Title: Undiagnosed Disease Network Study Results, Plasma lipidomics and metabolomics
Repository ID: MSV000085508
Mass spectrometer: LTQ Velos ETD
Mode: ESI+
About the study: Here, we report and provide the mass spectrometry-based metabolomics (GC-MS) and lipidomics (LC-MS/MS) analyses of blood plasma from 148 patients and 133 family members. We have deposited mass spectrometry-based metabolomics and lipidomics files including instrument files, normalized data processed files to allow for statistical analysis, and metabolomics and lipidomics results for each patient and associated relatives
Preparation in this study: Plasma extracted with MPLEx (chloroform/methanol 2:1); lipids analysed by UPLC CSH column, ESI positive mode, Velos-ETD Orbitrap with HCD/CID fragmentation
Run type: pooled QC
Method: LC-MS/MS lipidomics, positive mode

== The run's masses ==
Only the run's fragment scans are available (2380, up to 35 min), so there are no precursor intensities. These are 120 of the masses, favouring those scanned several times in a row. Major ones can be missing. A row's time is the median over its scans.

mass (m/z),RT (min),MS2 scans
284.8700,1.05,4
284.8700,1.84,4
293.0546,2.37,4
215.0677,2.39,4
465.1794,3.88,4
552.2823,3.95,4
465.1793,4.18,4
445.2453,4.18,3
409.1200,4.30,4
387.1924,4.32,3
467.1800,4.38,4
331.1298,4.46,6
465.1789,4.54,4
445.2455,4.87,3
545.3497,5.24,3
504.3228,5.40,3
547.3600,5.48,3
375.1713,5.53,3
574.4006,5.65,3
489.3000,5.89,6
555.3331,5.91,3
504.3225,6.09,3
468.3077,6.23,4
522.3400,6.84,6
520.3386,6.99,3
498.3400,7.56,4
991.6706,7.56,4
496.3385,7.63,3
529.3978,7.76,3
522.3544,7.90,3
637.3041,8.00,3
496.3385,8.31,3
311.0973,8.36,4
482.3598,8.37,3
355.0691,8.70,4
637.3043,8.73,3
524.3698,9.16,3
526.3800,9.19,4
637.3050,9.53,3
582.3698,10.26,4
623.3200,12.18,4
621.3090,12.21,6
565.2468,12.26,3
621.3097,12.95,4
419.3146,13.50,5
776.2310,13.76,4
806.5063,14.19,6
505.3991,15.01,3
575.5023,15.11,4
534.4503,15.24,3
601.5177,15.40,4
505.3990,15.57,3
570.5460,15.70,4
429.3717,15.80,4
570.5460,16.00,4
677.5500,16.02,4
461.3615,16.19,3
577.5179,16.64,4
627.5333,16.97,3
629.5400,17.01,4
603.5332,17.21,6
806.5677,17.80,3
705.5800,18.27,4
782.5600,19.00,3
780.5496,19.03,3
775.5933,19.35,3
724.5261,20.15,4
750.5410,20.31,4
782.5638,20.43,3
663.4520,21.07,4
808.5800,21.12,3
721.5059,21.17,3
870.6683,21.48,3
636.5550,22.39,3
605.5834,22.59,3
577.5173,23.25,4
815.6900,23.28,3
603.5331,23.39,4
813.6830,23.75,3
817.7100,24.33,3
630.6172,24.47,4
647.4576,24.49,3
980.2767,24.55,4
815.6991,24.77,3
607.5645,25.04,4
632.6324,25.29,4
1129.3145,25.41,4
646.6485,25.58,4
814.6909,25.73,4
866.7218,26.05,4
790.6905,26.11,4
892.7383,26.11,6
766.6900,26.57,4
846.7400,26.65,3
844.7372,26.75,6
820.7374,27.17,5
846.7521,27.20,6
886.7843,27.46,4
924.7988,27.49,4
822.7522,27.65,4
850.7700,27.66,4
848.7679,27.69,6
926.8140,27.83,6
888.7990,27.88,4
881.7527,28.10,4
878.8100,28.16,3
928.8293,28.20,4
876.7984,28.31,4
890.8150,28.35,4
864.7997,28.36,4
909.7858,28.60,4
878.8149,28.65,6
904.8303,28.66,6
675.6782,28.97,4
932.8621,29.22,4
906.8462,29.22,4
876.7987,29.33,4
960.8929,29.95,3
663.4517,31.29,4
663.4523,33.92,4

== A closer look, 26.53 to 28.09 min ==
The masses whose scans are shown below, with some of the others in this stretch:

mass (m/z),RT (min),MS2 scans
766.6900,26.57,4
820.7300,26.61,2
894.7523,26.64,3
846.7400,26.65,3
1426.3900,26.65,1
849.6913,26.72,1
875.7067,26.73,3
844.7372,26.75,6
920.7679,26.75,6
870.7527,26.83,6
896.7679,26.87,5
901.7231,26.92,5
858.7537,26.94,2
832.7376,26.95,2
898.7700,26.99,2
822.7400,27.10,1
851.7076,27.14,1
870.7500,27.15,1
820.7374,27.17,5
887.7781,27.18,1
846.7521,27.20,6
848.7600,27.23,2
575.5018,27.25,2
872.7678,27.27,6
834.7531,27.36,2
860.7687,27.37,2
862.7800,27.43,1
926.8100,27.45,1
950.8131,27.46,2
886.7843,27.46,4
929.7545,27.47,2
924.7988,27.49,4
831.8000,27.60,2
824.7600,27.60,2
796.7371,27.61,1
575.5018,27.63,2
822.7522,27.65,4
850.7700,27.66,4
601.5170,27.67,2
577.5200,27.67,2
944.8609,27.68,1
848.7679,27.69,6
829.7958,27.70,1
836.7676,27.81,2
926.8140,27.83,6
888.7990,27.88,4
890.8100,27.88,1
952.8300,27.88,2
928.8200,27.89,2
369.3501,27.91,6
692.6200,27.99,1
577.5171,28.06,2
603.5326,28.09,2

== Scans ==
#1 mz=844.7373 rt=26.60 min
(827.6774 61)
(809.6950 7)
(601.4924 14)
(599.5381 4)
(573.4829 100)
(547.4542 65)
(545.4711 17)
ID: The ion is C53H98NO6+.

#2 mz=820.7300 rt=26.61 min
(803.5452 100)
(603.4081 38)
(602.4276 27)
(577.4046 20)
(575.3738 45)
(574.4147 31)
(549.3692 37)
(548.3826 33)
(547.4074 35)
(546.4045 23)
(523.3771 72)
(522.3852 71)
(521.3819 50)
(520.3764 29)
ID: Ion formula probably C51H96NO6+. The selected precursor is its M+2 isotope peak.

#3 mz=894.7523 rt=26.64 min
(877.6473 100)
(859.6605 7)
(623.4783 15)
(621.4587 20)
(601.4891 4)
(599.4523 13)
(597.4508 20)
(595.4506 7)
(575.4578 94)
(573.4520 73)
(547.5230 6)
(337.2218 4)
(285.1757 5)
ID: Ion formula probably C57H100NO6+.

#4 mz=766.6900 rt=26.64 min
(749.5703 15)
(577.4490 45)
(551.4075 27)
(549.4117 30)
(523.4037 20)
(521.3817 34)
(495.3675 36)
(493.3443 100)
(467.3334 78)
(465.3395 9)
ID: Ion formula probably C47H92NO6+. A better scan would help confirm this. Much of the strong signal is not assigned to this ion.

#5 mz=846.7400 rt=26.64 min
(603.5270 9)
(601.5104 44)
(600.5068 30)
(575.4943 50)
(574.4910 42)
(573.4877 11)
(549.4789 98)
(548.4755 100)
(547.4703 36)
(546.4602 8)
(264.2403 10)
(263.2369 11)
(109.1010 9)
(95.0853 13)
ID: Ion formula probably C53H98NO6+. The selected precursor is its M+2 isotope peak.

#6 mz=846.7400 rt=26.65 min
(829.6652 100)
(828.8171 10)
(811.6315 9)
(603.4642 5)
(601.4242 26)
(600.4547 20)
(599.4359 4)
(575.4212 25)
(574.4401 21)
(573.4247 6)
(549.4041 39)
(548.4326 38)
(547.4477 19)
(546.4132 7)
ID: Ion formula probably C53H98NO6+. The selected precursor is its M+2 isotope peak.

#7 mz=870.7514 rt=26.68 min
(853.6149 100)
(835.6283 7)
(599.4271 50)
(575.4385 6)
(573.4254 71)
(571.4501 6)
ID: Ion formula probably C55H100NO6+. Much of the strong signal is not assigned to this ion.

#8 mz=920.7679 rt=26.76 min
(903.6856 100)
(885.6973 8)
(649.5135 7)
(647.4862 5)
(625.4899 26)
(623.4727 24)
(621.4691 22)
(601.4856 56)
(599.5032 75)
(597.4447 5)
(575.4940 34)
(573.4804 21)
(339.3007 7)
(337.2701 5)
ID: Ion formula probably C59H102NO6+.

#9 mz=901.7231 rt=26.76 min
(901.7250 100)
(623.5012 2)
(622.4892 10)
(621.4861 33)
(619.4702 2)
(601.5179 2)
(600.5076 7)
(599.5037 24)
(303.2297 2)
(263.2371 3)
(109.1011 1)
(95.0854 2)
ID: Ion formula probably C57H98NaO6+.
Peak formulas, by exact mass:
m/z 901.7250 C57H98NaO6+ (precursor)
m/z 599.5037 C39H67O4+
m/z 303.2297 C18H32NaO2+
m/z 263.2371 C18H31O+
m/z 109.1011 C8H13+
m/z 95.0854 C7H11+

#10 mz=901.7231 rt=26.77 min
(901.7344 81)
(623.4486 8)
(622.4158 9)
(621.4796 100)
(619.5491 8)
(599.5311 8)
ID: The ion is C57H98NaO6+. A better scan would help confirm this.

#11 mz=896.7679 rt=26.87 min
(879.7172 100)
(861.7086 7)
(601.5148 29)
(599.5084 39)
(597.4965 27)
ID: The ion is C57H102NO6+. Much of the strong signal is not assigned to this ion.

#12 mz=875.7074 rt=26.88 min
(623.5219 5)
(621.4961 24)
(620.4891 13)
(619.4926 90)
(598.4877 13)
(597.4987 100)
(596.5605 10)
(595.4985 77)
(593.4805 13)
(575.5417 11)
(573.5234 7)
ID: Ion formula probably C55H96NaO6+.
Peak formulas, by exact mass:
m/z 597.4987 C41H66NaO+
m/z 575.5417 C38H71O3+

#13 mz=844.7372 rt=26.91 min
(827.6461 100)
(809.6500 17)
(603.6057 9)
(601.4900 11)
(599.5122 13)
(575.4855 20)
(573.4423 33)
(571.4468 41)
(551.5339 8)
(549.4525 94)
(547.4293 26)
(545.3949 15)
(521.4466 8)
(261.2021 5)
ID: The ion is C53H98NO6+. A better scan would help confirm this. Much of the strong signal is not assigned to this ion.

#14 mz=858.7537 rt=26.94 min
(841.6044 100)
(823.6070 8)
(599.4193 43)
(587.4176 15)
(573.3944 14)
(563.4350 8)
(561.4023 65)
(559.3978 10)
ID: Ion formula probably C54H100NO6+. A better scan would help confirm this. Much of the strong signal is not assigned to this ion.

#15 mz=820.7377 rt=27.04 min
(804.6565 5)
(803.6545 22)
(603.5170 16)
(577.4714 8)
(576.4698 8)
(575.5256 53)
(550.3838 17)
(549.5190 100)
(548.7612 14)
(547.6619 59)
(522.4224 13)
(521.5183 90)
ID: The ion is C51H98NO6+. A better scan would help confirm this.

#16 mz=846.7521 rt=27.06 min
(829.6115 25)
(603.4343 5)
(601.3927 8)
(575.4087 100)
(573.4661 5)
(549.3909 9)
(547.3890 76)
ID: Ion formula probably C53H100NO6+. A better scan would help confirm this. Much of the strong signal is not assigned to this ion.

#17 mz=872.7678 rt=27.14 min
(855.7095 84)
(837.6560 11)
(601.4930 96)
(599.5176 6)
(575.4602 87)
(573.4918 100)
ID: Ion formula probably C55H102NO6+. Much of the strong signal is not assigned to this ion.

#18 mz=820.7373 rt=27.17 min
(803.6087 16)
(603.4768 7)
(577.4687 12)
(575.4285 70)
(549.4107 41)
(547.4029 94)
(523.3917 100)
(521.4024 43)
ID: The ion is C51H98NO6+. A better scan would help confirm this. Much of the strong signal is not assigned to this ion.

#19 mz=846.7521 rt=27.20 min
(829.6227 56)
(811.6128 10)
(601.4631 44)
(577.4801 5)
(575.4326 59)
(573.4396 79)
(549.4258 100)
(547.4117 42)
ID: The ion is C53H100NO6+. A better scan would help confirm this. Much of the strong signal is not assigned to this ion.

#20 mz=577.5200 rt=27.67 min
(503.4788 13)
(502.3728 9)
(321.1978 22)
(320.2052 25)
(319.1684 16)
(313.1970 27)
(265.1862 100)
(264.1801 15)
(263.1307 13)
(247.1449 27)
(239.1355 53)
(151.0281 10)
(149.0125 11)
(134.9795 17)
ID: The ion is C37H69O4+. A better scan would help confirm this. Much of the strong signal is not assigned to this ion.

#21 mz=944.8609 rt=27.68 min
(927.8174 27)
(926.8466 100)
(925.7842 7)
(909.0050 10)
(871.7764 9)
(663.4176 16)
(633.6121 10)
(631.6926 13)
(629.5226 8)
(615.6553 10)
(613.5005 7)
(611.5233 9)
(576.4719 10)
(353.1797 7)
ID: Ion formula probably C60H114NO6+.

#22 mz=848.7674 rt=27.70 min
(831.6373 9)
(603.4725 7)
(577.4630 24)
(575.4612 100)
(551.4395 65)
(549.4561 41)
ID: Ion formula probably C53H102NO6+. A better scan would help confirm this. Much of the strong signal is not assigned to this ion.

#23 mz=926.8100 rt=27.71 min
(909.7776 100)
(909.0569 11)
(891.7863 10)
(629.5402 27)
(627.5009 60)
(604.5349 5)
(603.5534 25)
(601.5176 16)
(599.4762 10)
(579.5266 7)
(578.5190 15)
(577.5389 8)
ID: Ion formula probably C59H106NO6+. The selected precursor is its M+2 isotope peak.

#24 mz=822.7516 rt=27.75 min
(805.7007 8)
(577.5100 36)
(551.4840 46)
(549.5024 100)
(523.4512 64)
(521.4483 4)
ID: Ion formula probably C51H100NO6+. A better scan would help confirm this. Much of the strong signal is not assigned to this ion.

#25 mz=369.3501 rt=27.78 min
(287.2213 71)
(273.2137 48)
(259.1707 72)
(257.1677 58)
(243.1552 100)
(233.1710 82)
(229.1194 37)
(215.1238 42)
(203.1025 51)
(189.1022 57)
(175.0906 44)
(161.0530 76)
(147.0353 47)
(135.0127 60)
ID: The ion is C27H45+. A better scan would help confirm this. Much of the strong signal is not assigned to this ion.

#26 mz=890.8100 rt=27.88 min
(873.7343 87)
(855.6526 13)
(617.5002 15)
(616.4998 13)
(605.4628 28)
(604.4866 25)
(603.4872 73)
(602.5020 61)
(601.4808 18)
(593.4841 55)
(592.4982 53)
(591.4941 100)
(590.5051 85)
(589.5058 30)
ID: Ion formula probably C56H106NO6+. The selected precursor is its M+2 isotope peak.

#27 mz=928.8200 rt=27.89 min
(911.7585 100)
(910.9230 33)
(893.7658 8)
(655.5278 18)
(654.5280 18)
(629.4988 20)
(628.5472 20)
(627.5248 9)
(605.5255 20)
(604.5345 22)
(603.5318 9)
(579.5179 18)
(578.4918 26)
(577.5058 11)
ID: The ion is C59H108NO6+. The selected precursor is its M+2 isotope peak.

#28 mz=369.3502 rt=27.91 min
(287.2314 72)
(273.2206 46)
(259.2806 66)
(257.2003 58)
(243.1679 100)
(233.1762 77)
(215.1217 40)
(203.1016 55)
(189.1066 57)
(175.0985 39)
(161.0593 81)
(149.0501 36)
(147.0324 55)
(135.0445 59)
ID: The ion is C27H45+. A better scan would help confirm this. Much of the strong signal is not assigned to this ion.

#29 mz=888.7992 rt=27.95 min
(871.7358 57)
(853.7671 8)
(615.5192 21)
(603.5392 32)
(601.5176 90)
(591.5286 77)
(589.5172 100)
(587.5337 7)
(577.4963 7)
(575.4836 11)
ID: Ion formula probably C56H106NO6+. A better scan would help confirm this.
Peak formulas, by exact mass:
m/z 853.7671 C56H101O5+ loss of H2O + NH3
m/z 615.5192 C39H69NO4+•
m/z 601.5176 C39H69O4+
m/z 589.5172 C38H69O4+

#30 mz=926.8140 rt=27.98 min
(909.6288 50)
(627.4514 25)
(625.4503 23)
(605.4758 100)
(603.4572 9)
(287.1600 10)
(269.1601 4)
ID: Ion formula probably C59H108NO6+.
Peak formulas, by exact mass:
m/z 605.4758 C37H65O6+

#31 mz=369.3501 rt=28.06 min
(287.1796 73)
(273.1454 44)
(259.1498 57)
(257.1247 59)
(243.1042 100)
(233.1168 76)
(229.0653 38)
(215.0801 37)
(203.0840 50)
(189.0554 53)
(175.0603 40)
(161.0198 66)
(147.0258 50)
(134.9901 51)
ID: The ion is C27H45+. A better scan would help confirm this. Much of the strong signal is not assigned to this ion.

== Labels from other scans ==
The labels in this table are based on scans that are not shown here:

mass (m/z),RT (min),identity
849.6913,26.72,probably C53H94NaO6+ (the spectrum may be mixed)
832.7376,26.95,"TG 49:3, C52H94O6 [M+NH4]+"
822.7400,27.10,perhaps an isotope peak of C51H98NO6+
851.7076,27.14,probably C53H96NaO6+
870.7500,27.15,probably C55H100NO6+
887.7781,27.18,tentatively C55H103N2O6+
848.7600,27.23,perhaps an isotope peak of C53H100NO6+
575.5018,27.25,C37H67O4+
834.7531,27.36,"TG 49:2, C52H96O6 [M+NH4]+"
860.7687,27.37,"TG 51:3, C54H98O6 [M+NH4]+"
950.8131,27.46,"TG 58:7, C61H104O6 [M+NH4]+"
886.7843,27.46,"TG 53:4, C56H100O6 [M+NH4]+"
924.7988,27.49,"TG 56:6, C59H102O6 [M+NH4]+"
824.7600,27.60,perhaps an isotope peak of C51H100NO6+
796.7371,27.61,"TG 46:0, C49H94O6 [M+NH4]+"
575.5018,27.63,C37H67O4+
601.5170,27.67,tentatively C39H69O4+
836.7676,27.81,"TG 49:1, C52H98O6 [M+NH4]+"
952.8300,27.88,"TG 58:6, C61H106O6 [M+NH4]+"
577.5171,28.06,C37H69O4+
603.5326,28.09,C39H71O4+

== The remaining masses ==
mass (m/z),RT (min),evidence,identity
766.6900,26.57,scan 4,tentatively C47H92NO6+ (the spectrum may be mixed)
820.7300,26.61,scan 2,perhaps an isotope peak of C51H96NO6+
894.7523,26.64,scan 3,tentatively C57H100NO6+
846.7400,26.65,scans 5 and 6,perhaps an isotope peak of C53H98NO6+
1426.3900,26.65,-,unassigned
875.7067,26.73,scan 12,tentatively C55H96NaO6+
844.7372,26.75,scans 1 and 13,probably C53H98NO6+
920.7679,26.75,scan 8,tentatively C59H102NO6+
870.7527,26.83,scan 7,tentatively C55H100NO6+ (the spectrum may be mixed)
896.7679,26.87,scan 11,probably C57H102NO6+ (the spectrum may be mixed)
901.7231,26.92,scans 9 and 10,tentatively C57H98NaO6+
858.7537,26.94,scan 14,tentatively C54H100NO6+ (the spectrum may be mixed)
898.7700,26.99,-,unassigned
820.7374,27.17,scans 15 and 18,probably C51H98NO6+
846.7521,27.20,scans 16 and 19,tentatively C53H100NO6+ (the spectrum may be mixed)
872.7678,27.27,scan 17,tentatively C55H102NO6+ (the spectrum may be mixed)
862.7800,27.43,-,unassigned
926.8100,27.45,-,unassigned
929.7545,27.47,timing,probably [M+Na]+ of the molecule that gives 924.7988 (TG 56:6)
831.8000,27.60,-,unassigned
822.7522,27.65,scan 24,tentatively C51H100NO6+ (the spectrum may be mixed)
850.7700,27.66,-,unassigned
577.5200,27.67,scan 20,probably C37H69O4+ (the spectrum may be mixed)
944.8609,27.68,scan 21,tentatively C60H114NO6+
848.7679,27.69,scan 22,tentatively C53H102NO6+ (the spectrum may be mixed)
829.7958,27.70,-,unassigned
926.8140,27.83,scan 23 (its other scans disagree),perhaps an isotope peak of C59H106NO6+
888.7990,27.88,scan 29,tentatively C56H106NO6+
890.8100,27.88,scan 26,perhaps an isotope peak of C56H106NO6+
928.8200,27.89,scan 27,perhaps an isotope peak of C59H108NO6+
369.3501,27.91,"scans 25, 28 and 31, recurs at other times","probably C27H45+ (the spectrum may be mixed) (perhaps background, or a peak's tail)"
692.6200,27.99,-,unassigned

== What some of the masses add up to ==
- At 27.49 min, 2 masses probably come from one molecule, TG 56:6 (C59H102O6): 924.7988 [M+NH4]+ and 929.7545 [M+Na]+.